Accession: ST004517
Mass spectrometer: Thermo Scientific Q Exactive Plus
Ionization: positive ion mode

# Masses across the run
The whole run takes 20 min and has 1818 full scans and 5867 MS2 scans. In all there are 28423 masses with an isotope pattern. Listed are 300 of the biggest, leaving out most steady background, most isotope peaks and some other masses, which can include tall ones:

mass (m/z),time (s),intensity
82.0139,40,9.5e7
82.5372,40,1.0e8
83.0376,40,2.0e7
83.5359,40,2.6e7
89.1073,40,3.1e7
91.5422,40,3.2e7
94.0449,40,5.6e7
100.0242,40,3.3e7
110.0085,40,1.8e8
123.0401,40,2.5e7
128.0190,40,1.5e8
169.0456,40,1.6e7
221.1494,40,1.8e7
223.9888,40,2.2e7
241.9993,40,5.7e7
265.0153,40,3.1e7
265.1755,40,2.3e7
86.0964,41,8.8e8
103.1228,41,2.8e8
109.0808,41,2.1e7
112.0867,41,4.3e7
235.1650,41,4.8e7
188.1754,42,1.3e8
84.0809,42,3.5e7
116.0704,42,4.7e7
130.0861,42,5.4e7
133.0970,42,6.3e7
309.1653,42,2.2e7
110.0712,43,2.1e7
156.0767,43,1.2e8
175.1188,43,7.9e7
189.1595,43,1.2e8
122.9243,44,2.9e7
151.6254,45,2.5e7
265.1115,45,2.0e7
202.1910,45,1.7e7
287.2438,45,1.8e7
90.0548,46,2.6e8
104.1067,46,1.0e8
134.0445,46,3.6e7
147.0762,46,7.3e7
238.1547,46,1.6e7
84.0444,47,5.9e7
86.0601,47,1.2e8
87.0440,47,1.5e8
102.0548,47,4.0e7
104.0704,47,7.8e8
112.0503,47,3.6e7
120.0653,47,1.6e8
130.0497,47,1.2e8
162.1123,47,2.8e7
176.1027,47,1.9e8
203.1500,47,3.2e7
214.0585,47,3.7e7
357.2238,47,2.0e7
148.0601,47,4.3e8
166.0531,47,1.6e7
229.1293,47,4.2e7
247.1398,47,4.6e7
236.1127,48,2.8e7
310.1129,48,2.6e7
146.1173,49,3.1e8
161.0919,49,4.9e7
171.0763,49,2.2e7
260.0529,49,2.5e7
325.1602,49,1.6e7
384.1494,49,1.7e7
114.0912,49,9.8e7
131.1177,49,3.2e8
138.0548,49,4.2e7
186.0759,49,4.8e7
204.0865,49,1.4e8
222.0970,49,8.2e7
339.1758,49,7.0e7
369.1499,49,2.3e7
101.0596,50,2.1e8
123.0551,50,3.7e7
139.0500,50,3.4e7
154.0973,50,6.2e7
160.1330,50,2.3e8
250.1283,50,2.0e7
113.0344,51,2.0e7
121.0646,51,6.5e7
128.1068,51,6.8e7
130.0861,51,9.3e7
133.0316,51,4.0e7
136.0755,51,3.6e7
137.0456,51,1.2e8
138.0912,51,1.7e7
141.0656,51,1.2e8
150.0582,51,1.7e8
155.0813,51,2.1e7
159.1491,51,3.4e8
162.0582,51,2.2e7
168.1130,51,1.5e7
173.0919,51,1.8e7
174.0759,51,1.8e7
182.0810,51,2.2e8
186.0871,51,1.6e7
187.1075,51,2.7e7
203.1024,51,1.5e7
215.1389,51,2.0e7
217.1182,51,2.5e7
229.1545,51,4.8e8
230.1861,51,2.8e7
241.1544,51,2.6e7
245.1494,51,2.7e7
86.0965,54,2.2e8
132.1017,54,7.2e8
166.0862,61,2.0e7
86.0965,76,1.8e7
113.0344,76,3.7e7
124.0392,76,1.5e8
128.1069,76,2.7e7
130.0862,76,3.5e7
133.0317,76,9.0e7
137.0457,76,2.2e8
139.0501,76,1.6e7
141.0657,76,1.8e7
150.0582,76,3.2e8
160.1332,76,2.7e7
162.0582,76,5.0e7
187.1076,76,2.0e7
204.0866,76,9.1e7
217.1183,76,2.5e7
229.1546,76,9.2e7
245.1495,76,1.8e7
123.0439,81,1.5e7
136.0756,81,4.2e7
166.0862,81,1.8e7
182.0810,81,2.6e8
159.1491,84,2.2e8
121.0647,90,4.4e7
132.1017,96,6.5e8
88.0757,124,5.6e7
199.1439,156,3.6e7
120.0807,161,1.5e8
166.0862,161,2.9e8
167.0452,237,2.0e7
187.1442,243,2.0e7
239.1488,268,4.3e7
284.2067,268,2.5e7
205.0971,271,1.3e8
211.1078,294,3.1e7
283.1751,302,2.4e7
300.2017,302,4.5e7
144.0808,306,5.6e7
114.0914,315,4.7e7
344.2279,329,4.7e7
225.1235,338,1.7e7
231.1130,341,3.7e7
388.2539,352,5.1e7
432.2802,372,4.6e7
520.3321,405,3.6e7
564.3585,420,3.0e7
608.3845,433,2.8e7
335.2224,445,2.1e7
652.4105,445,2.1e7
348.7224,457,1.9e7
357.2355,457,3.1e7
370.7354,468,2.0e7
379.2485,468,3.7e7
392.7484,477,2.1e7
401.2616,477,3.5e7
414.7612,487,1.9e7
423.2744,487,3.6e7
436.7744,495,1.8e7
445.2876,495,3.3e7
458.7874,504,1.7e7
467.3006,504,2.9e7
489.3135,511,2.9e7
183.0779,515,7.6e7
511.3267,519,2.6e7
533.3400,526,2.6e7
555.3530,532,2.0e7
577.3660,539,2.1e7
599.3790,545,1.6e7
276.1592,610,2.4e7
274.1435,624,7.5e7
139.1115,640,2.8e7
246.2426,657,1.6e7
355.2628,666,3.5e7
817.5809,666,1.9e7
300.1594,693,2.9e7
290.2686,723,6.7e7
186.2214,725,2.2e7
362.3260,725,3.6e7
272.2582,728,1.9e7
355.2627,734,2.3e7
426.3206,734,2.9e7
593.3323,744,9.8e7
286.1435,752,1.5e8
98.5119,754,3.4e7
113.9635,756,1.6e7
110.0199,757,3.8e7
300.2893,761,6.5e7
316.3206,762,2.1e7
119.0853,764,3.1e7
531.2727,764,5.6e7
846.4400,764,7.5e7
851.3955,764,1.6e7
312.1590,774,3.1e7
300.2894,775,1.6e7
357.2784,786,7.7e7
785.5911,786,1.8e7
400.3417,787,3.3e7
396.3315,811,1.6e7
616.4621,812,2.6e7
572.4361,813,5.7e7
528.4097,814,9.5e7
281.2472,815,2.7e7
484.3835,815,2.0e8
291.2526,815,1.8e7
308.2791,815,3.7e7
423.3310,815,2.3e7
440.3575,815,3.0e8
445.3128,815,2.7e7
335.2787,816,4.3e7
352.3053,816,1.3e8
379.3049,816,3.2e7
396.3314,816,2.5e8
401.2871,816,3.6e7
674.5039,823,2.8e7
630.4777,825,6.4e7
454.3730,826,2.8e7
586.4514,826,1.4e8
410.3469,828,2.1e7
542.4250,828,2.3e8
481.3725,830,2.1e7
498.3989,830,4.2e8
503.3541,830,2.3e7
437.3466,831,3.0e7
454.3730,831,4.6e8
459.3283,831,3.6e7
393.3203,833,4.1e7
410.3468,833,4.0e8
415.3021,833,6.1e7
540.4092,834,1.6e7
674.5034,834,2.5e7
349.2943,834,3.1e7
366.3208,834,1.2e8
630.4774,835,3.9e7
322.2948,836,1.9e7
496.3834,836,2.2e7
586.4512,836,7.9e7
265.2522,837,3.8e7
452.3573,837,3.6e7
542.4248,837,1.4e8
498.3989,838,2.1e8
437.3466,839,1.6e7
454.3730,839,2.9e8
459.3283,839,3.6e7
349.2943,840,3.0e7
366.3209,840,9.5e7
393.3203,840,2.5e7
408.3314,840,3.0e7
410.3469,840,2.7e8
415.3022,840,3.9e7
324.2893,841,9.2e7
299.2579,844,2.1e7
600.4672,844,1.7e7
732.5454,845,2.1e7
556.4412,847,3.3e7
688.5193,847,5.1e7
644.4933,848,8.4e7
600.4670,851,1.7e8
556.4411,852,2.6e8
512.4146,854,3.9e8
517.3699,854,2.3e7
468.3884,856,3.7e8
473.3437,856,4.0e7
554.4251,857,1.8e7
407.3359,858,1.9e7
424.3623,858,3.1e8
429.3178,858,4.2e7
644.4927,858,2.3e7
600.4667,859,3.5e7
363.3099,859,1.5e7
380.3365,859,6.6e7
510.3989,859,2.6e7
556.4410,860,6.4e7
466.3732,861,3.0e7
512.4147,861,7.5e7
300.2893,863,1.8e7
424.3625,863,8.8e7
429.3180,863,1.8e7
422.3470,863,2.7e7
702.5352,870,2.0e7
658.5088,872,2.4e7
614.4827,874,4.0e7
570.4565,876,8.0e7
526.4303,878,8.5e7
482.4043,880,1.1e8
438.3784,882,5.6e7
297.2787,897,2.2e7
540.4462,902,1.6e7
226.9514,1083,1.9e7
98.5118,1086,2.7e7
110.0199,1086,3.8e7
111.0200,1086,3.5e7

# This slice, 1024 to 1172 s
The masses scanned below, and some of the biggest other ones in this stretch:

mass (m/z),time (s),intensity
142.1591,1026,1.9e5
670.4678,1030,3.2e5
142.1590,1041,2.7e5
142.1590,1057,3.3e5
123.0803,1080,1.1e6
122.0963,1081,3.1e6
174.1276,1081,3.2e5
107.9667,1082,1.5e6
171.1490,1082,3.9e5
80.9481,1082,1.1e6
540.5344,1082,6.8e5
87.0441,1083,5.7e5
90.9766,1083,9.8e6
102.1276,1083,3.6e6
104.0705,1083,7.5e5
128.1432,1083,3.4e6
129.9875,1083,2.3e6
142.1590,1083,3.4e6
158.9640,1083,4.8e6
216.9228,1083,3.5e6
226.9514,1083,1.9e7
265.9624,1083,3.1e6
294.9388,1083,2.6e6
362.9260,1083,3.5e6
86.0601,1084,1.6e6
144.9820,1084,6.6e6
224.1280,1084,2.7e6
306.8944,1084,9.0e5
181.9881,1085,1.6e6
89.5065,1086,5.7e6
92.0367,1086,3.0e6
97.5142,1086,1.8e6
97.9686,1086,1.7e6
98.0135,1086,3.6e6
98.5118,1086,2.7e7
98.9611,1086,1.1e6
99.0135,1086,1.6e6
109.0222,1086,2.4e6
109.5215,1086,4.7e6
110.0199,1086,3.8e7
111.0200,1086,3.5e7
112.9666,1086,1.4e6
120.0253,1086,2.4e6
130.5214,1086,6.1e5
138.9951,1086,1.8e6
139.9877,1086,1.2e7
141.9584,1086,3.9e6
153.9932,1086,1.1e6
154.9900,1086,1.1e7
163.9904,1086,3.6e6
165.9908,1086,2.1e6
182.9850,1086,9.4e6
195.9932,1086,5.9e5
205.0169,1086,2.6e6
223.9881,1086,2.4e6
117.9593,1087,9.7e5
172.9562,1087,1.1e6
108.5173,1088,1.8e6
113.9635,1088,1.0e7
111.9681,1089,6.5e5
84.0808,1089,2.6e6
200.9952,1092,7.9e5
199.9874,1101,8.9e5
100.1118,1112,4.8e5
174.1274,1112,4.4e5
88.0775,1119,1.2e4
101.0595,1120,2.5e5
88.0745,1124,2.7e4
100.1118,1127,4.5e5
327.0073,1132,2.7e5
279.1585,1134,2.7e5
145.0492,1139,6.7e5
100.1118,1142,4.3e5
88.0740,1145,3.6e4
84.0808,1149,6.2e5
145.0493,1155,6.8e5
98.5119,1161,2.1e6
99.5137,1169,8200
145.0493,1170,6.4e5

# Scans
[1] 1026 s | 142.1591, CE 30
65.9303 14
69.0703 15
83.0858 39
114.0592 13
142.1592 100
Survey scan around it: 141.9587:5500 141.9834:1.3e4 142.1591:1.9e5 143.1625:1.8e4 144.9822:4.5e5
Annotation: Composition C9H20N+; not identified further. Likely class: Organonitrogen compounds.
Peak formulas, by exact mass: 69.0703 C5H9+ (loss of C4H11N) | 83.0858 C6H11+ (loss of C3H9N) | 142.1592 C9H20N+ precursor

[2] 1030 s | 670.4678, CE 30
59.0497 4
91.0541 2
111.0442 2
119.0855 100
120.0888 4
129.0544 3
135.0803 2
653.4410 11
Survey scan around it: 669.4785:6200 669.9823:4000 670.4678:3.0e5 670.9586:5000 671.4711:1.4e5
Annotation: Best ion formula, uncertain: C40H64NO7+.
Peak formulas, by exact mass: 59.0497 C3H7O+ | 119.0855 C9H11+ | 653.4410 C40H61O7+ (loss of NH3)

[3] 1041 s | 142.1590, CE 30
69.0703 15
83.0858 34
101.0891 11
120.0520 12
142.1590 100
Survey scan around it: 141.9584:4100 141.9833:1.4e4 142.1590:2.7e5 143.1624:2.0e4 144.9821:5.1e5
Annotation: Composition C9H20N+; not identified further.
Peak formulas, by exact mass: 69.0703 C5H9+ (loss of C4H11N) | 83.0858 C6H11+ (loss of C3H9N) | 142.1590 C9H20N+ precursor

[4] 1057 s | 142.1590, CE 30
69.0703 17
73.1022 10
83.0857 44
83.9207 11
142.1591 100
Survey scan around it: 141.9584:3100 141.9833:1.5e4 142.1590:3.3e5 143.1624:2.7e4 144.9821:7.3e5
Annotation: Composition C9H20N+; not identified further. Likely class: Organonitrogen compounds.
Peak formulas, by exact mass: 69.0703 C5H9+ (loss of C4H11N) | 83.0857 C6H11+ (loss of C3H9N) | 142.1591 C9H20N+ precursor

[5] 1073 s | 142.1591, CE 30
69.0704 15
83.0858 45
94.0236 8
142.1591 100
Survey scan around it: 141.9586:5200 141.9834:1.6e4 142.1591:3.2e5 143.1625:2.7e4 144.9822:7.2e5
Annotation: Composition C9H20N+; not identified further. Likely class: Organonitrogen compounds.
Peak formulas, by exact mass: 69.0704 C5H9+ (loss of C4H11N) | 83.0858 C6H11+ (loss of C3H9N) | 142.1591 C9H20N+ precursor

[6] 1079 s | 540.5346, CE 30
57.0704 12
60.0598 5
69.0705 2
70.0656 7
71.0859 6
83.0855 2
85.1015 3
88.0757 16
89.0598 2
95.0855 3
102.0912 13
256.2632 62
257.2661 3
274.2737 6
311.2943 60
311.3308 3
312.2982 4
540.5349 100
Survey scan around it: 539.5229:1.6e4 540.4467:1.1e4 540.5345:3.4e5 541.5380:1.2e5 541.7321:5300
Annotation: Composition C34H70NO3+; not identified further.
Peak formulas, by exact mass: 57.0704 C4H9+ | 70.0656 C4H8N+ | 71.0859 C5H11+ | 85.1015 C6H13+ | 88.0757 C4H10NO+ | 95.0855 C7H11+ | 102.0912 C5H12NO+ | 256.2632 C16H34NO+ | 274.2737 C16H36NO2+ | 311.2943 C20H39O2+ | 311.3308 C21H43O+ | 540.5349 C34H70NO3+ precursor
Structure candidates for C34H69NO3 [M+H]+, most likely first: 2-[dodecyl(2-hydroxyethyl)amino]ethyl octadecanoate, CCCCCCCCCCCCCCCCCC(=O)OCCN(CCO)CCCCCCCCCCCC 0.14 | something else 0.86

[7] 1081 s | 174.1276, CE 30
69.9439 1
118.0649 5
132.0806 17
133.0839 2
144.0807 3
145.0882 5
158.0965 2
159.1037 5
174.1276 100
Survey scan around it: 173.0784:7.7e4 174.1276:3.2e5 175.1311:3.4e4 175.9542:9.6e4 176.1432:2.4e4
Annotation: Neutral formula C12H15N ([M+H]+); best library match 2,2,4-Trimethyl-1,2-dihydroquinoline, SMILES CC1=CC(C)(C)Nc2ccccc21. (Organoheterocyclic compounds > Quinolines and derivatives).
Peak formulas, by exact mass: 118.0649 C8H8N+ (loss of C4H8) | 132.0806 C9H10N+ (loss of C3H6) | 144.0807 C10H10N+ (loss of C2H6) | 145.0882 C10H11N+• | 158.0965 C11H12N+ (loss of CH4) | 159.1037 C11H13N+• | 174.1276 C12H16N+ precursor

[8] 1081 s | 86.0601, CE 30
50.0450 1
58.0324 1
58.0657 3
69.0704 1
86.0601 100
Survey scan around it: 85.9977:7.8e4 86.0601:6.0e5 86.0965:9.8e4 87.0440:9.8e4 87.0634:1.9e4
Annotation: Composition C4H8NO+; not identified further.
Peak formulas, by exact mass: 58.0657 C3H8N+ (loss of CO) | 86.0601 C4H8NO+ precursor

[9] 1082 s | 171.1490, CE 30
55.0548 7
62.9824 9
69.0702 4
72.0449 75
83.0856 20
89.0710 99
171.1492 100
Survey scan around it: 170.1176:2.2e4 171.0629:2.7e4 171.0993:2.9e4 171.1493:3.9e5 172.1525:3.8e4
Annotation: C9H19N2O+; most likely C9H18N2O as [M+H]+. No structure assigned.
Peak formulas, by exact mass: 55.0548 C4H7+ (loss of C5H12N2O) | 69.0702 C5H9+ (loss of C4H10N2O) | 72.0449 C3H6NO+ (loss of C6H13N) | 83.0856 C6H11+ (loss of C3H8N2O) | 89.0710 C3H9N2O+ (loss of C6H10) | 171.1492 C9H19N2O+ precursor
Structure candidates for C9H18N2O [M+H]+, most likely first: 3-Cyclohexyl-1,1-dimethylurea, CN(C)C(=O)NC1CCCCC1 0.28 | something else 0.72

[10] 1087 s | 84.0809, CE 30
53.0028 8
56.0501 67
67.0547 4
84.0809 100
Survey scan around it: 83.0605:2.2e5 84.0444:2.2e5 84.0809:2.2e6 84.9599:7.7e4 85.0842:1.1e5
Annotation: Composition C5H10N+; not identified further.
Peak formulas, by exact mass: 56.0501 C3H6N+ (loss of C2H4) | 67.0547 C5H7+ (loss of NH3) | 84.0809 C5H10N+ precursor
Structure candidates for C5H9N [M+H]+, most likely first: Pentanenitrile, CCCCC#N 0.16 | 2-methyl-3-methylideneazetidine, C=C1CNC1C 0.04 | something else 0.80

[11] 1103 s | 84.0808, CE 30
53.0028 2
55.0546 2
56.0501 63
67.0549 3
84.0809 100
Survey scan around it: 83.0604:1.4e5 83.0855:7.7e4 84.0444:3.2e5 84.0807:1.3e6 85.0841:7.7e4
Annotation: Composition C5H10N+; not identified further.
Peak formulas, by exact mass: 56.0501 C3H6N+ (loss of C2H4) | 67.0549 C5H7+ (loss of NH3) | 84.0809 C5H10N+ precursor
Structure candidates, most likely first: Prolinol, OCC1CCCN1 as [M+H-H2O]+ 0.14 | piperidin-3-ol, OC1CCCNC1 as [M+H-H2O]+ 0.10 | Tetrahydropyridine, C1=CNCCC1 as [M+H]+ 0.05 | something else 0.71

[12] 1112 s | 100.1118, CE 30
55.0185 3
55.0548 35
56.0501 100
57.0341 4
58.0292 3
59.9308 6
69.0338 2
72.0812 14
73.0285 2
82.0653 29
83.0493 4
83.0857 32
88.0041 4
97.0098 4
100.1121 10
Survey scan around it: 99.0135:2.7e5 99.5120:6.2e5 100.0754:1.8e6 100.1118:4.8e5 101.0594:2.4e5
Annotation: C6H14N+; most likely C6H13N as [M+H]+. No structure assigned.
Peak formulas, by exact mass: 55.0548 C4H7+ (loss of C2H7N) | 56.0501 C3H6N+ (loss of C3H8) | 72.0812 C4H10N+ (loss of C2H4) | 83.0857 C6H11+ (loss of NH3) | 100.1121 C6H14N+ precursor
Structure candidates for C6H13N [M+H]+, most likely first: Cyclohexylamine, NC1CCCCC1 0.29 | something else 0.71

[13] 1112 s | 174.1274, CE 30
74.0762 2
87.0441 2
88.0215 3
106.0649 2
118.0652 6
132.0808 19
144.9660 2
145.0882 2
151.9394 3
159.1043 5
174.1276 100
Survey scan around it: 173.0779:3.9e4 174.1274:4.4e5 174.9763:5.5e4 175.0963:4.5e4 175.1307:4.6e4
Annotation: Composition C12H16N+; not identified further.
Peak formulas, by exact mass: 106.0649 C7H8N+ (loss of C5H8) | 118.0652 C8H8N+ (loss of C4H8) | 132.0808 C9H10N+ (loss of C3H6) | 145.0882 C10H11N+• | 159.1043 C11H13N+• | 174.1276 C12H16N+ precursor
Structure candidates for C12H15N [M+H]+, most likely first: 2,2,4-Trimethyl-1,2-dihydroquinoline, CC1=CC(C)(C)Nc2ccccc21 0.46 | something else 0.54

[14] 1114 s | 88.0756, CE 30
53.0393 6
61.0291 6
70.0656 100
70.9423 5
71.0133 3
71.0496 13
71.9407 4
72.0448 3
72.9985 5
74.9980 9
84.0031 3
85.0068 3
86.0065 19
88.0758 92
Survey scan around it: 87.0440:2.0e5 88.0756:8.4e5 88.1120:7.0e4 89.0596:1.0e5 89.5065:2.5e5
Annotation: C4H10NO+; most likely C4H9NO as [M+H]+. No structure assigned.
Peak formulas, by exact mass: 53.0393 C4H5+ (loss of H2O + NH3) | 70.0656 C4H8N+ (loss of H2O) | 71.0496 C4H7O+ (loss of NH3) | 88.0758 C4H10NO+ precursor

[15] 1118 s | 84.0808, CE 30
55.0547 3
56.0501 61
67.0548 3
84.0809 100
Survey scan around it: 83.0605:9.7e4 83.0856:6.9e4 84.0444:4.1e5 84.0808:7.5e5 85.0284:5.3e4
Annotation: Composition C5H10N+; not identified further.
Peak formulas, by exact mass: 55.0547 C4H7+ (loss of CH3N) | 56.0501 C3H6N+ (loss of C2H4) | 67.0548 C5H7+ (loss of NH3) | 84.0809 C5H10N+ precursor
Structure candidates, most likely first: Prolinol, OCC1CCCN1 as [M+H-H2O]+ 0.14 | piperidin-3-ol, OC1CCCNC1 as [M+H-H2O]+ 0.10 | Tetrahydropyridine, C1=CNCCC1 as [M+H]+ 0.05 | something else 0.71

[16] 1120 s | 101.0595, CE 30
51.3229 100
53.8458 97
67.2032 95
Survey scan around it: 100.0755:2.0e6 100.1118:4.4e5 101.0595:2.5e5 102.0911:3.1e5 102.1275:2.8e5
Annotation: Best ion formula, uncertain: C5H9O2+. May be an in-source fragment. Much of the strong signal is not assigned to this ion. The spectrum may be mixed.

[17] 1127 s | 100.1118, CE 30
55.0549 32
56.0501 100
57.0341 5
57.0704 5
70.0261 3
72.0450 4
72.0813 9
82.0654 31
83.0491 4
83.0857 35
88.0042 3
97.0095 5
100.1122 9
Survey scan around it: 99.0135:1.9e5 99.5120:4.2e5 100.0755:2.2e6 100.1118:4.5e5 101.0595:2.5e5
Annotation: C6H14N+; most likely C6H13N as [M+H]+. No structure assigned.
Peak formulas, by exact mass: 55.0549 C4H7+ (loss of C2H7N) | 56.0501 C3H6N+ (loss of C3H8) | 57.0704 C4H9+ (loss of C2H5N) | 72.0813 C4H10N+ (loss of C2H4) | 83.0857 C6H11+ (loss of NH3) | 100.1122 C6H14N+ precursor
Structure candidates for C6H13N [M+H]+, most likely first: Cyclohexylamine, NC1CCCCC1 0.29 | something else 0.71

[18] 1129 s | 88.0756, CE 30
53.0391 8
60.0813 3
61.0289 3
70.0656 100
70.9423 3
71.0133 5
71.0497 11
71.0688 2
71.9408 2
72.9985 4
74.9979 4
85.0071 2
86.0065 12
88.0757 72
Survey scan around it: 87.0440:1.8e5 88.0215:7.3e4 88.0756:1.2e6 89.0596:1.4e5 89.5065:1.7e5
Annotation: C4H10NO+; most likely C4H9NO as [M+H]+. No structure assigned.
Peak formulas, by exact mass: 53.0391 C4H5+ (loss of H2O + NH3) | 70.0656 C4H8N+ (loss of H2O) | 71.0497 C4H7O+ (loss of NH3) | 88.0757 C4H10NO+ precursor

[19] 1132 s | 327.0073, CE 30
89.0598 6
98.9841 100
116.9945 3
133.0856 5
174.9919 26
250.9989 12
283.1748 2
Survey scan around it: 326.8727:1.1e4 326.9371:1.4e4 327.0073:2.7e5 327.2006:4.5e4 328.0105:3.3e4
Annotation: Composition C9H19Cl3O4P+; not identified further. Likely class: Organic phosphoric acids and derivatives.
Peak formulas, by exact mass: 250.9989 C6H14Cl2O4P+ (loss of C3H5Cl)
Structure candidates for C9H18Cl3O4P [M+H]+, most likely first: Tris(1-chloro-2-propyl)phosphate, CC(CCl)OP(=O)(OC(C)CCl)OC(C)CCl 0.28 | bis(1-chloropropan-2-yl) 2-chloropropyl phosphate, CC(Cl)COP(=O)(OC(C)CCl)OC(C)CCl 0.05 | Tris(2-chloropropyl) phosphate, CC(Cl)COP(=O)(OCC(C)Cl)OCC(C)Cl 0.04 | something else 0.63

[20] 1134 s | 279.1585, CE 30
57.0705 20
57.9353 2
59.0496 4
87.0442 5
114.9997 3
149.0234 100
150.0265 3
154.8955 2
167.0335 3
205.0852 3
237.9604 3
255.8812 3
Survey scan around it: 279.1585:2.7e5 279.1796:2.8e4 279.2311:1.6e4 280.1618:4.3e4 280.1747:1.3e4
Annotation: C16H23O4+; most likely C16H22O4 as [M+H]+. No structure assigned. Likely class: Benzene and substituted derivatives.
Peak formulas, by exact mass: 57.0705 C4H9+ | 87.0442 C4H7O2+ (loss of C12H16O2) | 149.0234 C8H5O3+ (loss of C8H18O)

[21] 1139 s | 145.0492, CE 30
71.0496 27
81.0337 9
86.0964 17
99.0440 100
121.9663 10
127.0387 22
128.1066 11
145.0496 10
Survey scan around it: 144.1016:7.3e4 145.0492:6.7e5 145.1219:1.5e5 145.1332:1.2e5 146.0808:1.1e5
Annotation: Formula only (level 4): C6H8O4, [M+H]+.
Peak formulas, by exact mass: 71.0496 C4H7O+ (loss of C2H2O3) | 81.0337 C5H5O+ (loss of CH2O2 + H2O) | 99.0440 C5H7O2+ (loss of CH2O2) | 127.0387 C6H7O3+ (loss of H2O) | 145.0496 C6H9O4+ precursor

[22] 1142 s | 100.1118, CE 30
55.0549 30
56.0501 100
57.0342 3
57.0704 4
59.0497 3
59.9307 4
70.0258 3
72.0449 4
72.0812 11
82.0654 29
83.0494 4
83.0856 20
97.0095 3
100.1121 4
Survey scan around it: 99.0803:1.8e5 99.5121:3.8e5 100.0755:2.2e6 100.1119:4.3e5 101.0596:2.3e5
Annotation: C6H14N+; most likely C6H13N as [M+H]+. No structure assigned.
Peak formulas, by exact mass: 55.0549 C4H7+ (loss of C2H7N) | 56.0501 C3H6N+ (loss of C3H8) | 57.0704 C4H9+ (loss of C2H5N) | 72.0812 C4H10N+ (loss of C2H4) | 83.0856 C6H11+ (loss of NH3) | 100.1121 C6H14N+ precursor
Structure candidates for C6H13N [M+H]+, most likely first: Cyclohexylamine, NC1CCCCC1 0.29 | something else 0.71

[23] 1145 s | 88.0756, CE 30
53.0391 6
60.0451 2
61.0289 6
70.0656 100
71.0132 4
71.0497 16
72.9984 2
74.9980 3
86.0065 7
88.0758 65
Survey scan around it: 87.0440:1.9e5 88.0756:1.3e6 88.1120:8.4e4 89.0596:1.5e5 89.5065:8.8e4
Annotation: C4H10NO+; most likely C4H9NO as [M+H]+. No structure assigned.
Peak formulas, by exact mass: 53.0391 C4H5+ (loss of H2O + NH3) | 70.0656 C4H8N+ (loss of H2O) | 71.0497 C4H7O+ (loss of NH3) | 88.0758 C4H10NO+ precursor

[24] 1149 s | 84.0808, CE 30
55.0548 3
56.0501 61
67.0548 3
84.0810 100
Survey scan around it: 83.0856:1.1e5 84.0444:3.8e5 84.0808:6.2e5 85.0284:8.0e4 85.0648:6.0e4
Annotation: Composition C5H10N+; not identified further.
Peak formulas, by exact mass: 55.0548 C4H7+ (loss of CH3N) | 56.0501 C3H6N+ (loss of C2H4) | 67.0548 C5H7+ (loss of NH3) | 84.0810 C5H10N+ precursor
Structure candidates, most likely first: Prolinol, OCC1CCCN1 as [M+H-H2O]+ 0.14 | piperidin-3-ol, OC1CCCNC1 as [M+H-H2O]+ 0.10 | Tetrahydropyridine, C1=CNCCC1 as [M+H]+ 0.05 | something else 0.71

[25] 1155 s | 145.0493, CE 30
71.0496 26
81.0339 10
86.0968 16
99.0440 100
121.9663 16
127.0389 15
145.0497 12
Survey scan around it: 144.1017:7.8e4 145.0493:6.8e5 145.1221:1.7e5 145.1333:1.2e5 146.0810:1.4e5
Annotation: Best formula C6H8O4 as [M+H]+; not identified further.
Peak formulas, by exact mass: 71.0496 C4H7O+ (loss of C2H2O3) | 81.0339 C5H5O+ (loss of CH2O2 + H2O) | 99.0440 C5H7O2+ (loss of CH2O2) | 127.0389 C6H7O3+ (loss of H2O) | 145.0497 C6H9O4+ precursor

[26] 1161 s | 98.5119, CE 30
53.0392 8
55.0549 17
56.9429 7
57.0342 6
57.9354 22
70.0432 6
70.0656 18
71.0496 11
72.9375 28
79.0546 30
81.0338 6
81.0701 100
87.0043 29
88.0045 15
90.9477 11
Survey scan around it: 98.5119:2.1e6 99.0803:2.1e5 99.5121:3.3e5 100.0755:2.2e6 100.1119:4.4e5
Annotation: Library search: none. Formula: undetermined.

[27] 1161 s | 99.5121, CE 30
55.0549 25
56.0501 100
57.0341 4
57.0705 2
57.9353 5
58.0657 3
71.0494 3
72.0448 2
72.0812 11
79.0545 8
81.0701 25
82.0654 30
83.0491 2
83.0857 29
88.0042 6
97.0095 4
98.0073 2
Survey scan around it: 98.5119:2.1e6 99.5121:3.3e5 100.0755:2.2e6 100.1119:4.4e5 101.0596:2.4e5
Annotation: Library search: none. Formula: undetermined. The spectrum may be mixed.

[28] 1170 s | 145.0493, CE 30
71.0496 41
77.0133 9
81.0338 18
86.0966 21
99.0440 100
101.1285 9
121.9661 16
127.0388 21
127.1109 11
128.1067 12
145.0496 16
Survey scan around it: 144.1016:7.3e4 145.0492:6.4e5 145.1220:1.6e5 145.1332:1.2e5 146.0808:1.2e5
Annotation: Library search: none. Formula: undetermined. Precursor loses H2O to 127.0388, CH2O2 to 99.0440, CH2O2 + H2O to 81.0338, C2H2O3 to 71.0496. Low-mass fragments fit 127.0388 C6H7O3+, 99.0440 C5H7O2+, 81.0338 C5H5O+, 71.0496 C4H7O+.

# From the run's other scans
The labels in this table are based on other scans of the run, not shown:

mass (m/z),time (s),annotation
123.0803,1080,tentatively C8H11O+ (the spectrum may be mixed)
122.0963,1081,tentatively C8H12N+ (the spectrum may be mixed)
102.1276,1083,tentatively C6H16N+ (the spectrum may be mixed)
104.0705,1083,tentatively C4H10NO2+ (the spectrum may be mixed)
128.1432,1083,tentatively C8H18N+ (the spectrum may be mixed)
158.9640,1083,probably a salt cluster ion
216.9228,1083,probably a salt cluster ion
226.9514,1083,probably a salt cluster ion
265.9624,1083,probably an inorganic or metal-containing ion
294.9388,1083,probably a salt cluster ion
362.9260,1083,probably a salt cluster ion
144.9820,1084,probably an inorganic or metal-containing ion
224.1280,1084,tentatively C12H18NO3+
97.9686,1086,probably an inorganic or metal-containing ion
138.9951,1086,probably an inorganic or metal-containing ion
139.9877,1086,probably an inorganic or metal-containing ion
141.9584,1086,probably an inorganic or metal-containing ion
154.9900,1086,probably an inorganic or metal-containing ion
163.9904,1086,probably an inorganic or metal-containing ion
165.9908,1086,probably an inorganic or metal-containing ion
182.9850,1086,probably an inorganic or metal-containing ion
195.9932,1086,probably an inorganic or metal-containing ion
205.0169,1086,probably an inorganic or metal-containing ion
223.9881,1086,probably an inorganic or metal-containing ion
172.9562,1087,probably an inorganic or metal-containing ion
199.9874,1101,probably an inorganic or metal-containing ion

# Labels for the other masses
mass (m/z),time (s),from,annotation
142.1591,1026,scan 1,C9H20N+
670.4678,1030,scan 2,tentatively C40H64NO7+
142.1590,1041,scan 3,C9H20N+
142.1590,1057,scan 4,C9H20N+
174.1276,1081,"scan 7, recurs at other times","putatively 2,2,4-Trimethyl-1,2-dihydroquinoline, C12H15N [M+H]+, usually a lab contaminant (perhaps background, or a peak's tail)"
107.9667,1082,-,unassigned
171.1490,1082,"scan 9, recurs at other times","probably C9H18N2O [M+H]+ (perhaps background, or a peak's tail)"
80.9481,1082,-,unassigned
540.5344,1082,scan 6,C34H70NO3+
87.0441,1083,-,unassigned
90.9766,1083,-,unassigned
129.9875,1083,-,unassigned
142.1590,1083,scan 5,C9H20N+
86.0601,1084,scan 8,C4H8NO+
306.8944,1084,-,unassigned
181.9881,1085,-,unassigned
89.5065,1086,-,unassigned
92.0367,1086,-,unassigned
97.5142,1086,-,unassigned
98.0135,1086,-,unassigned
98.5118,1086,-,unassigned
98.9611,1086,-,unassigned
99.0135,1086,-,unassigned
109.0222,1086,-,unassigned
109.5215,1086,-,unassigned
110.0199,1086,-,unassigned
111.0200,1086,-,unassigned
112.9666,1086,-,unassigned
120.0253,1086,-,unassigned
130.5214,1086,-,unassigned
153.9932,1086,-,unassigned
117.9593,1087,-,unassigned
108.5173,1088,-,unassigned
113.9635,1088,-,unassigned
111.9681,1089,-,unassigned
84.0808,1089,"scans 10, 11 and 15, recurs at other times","C5H10N+ (perhaps background, or a peak's tail)"
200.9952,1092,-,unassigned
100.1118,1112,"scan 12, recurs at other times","probably C6H13N [M+H]+ (perhaps background, or a peak's tail)"
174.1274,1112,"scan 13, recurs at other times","C12H16N+ (perhaps background, or a peak's tail)"
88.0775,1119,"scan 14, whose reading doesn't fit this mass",unassigned
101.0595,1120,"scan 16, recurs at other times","tentatively C5H9O2+ (the spectrum may be mixed) (perhaps background, or a peak's tail)"
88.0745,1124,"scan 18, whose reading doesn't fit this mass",unassigned
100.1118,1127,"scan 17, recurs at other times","probably C6H13N [M+H]+ (perhaps background, or a peak's tail)"
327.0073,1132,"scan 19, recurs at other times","C9H19Cl3O4P+ (perhaps background, or a peak's tail)"
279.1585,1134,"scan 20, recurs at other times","probably C16H22O4 [M+H]+ (perhaps background, or a peak's tail)"
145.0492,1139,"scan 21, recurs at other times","probably C6H8O4 [M+H]+ (perhaps background, or a peak's tail)"
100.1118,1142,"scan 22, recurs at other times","probably C6H13N [M+H]+ (perhaps background, or a peak's tail)"
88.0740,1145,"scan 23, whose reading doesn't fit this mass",unassigned
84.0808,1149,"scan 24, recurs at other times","C5H10N+ (perhaps background, or a peak's tail)"
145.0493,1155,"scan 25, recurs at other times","probably C6H8O4 [M+H]+ (perhaps background, or a peak's tail)"
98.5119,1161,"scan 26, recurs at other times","unassigned (perhaps background, or a peak's tail)"
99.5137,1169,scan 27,unassigned
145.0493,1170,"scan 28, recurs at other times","unassigned (perhaps background, or a peak's tail)"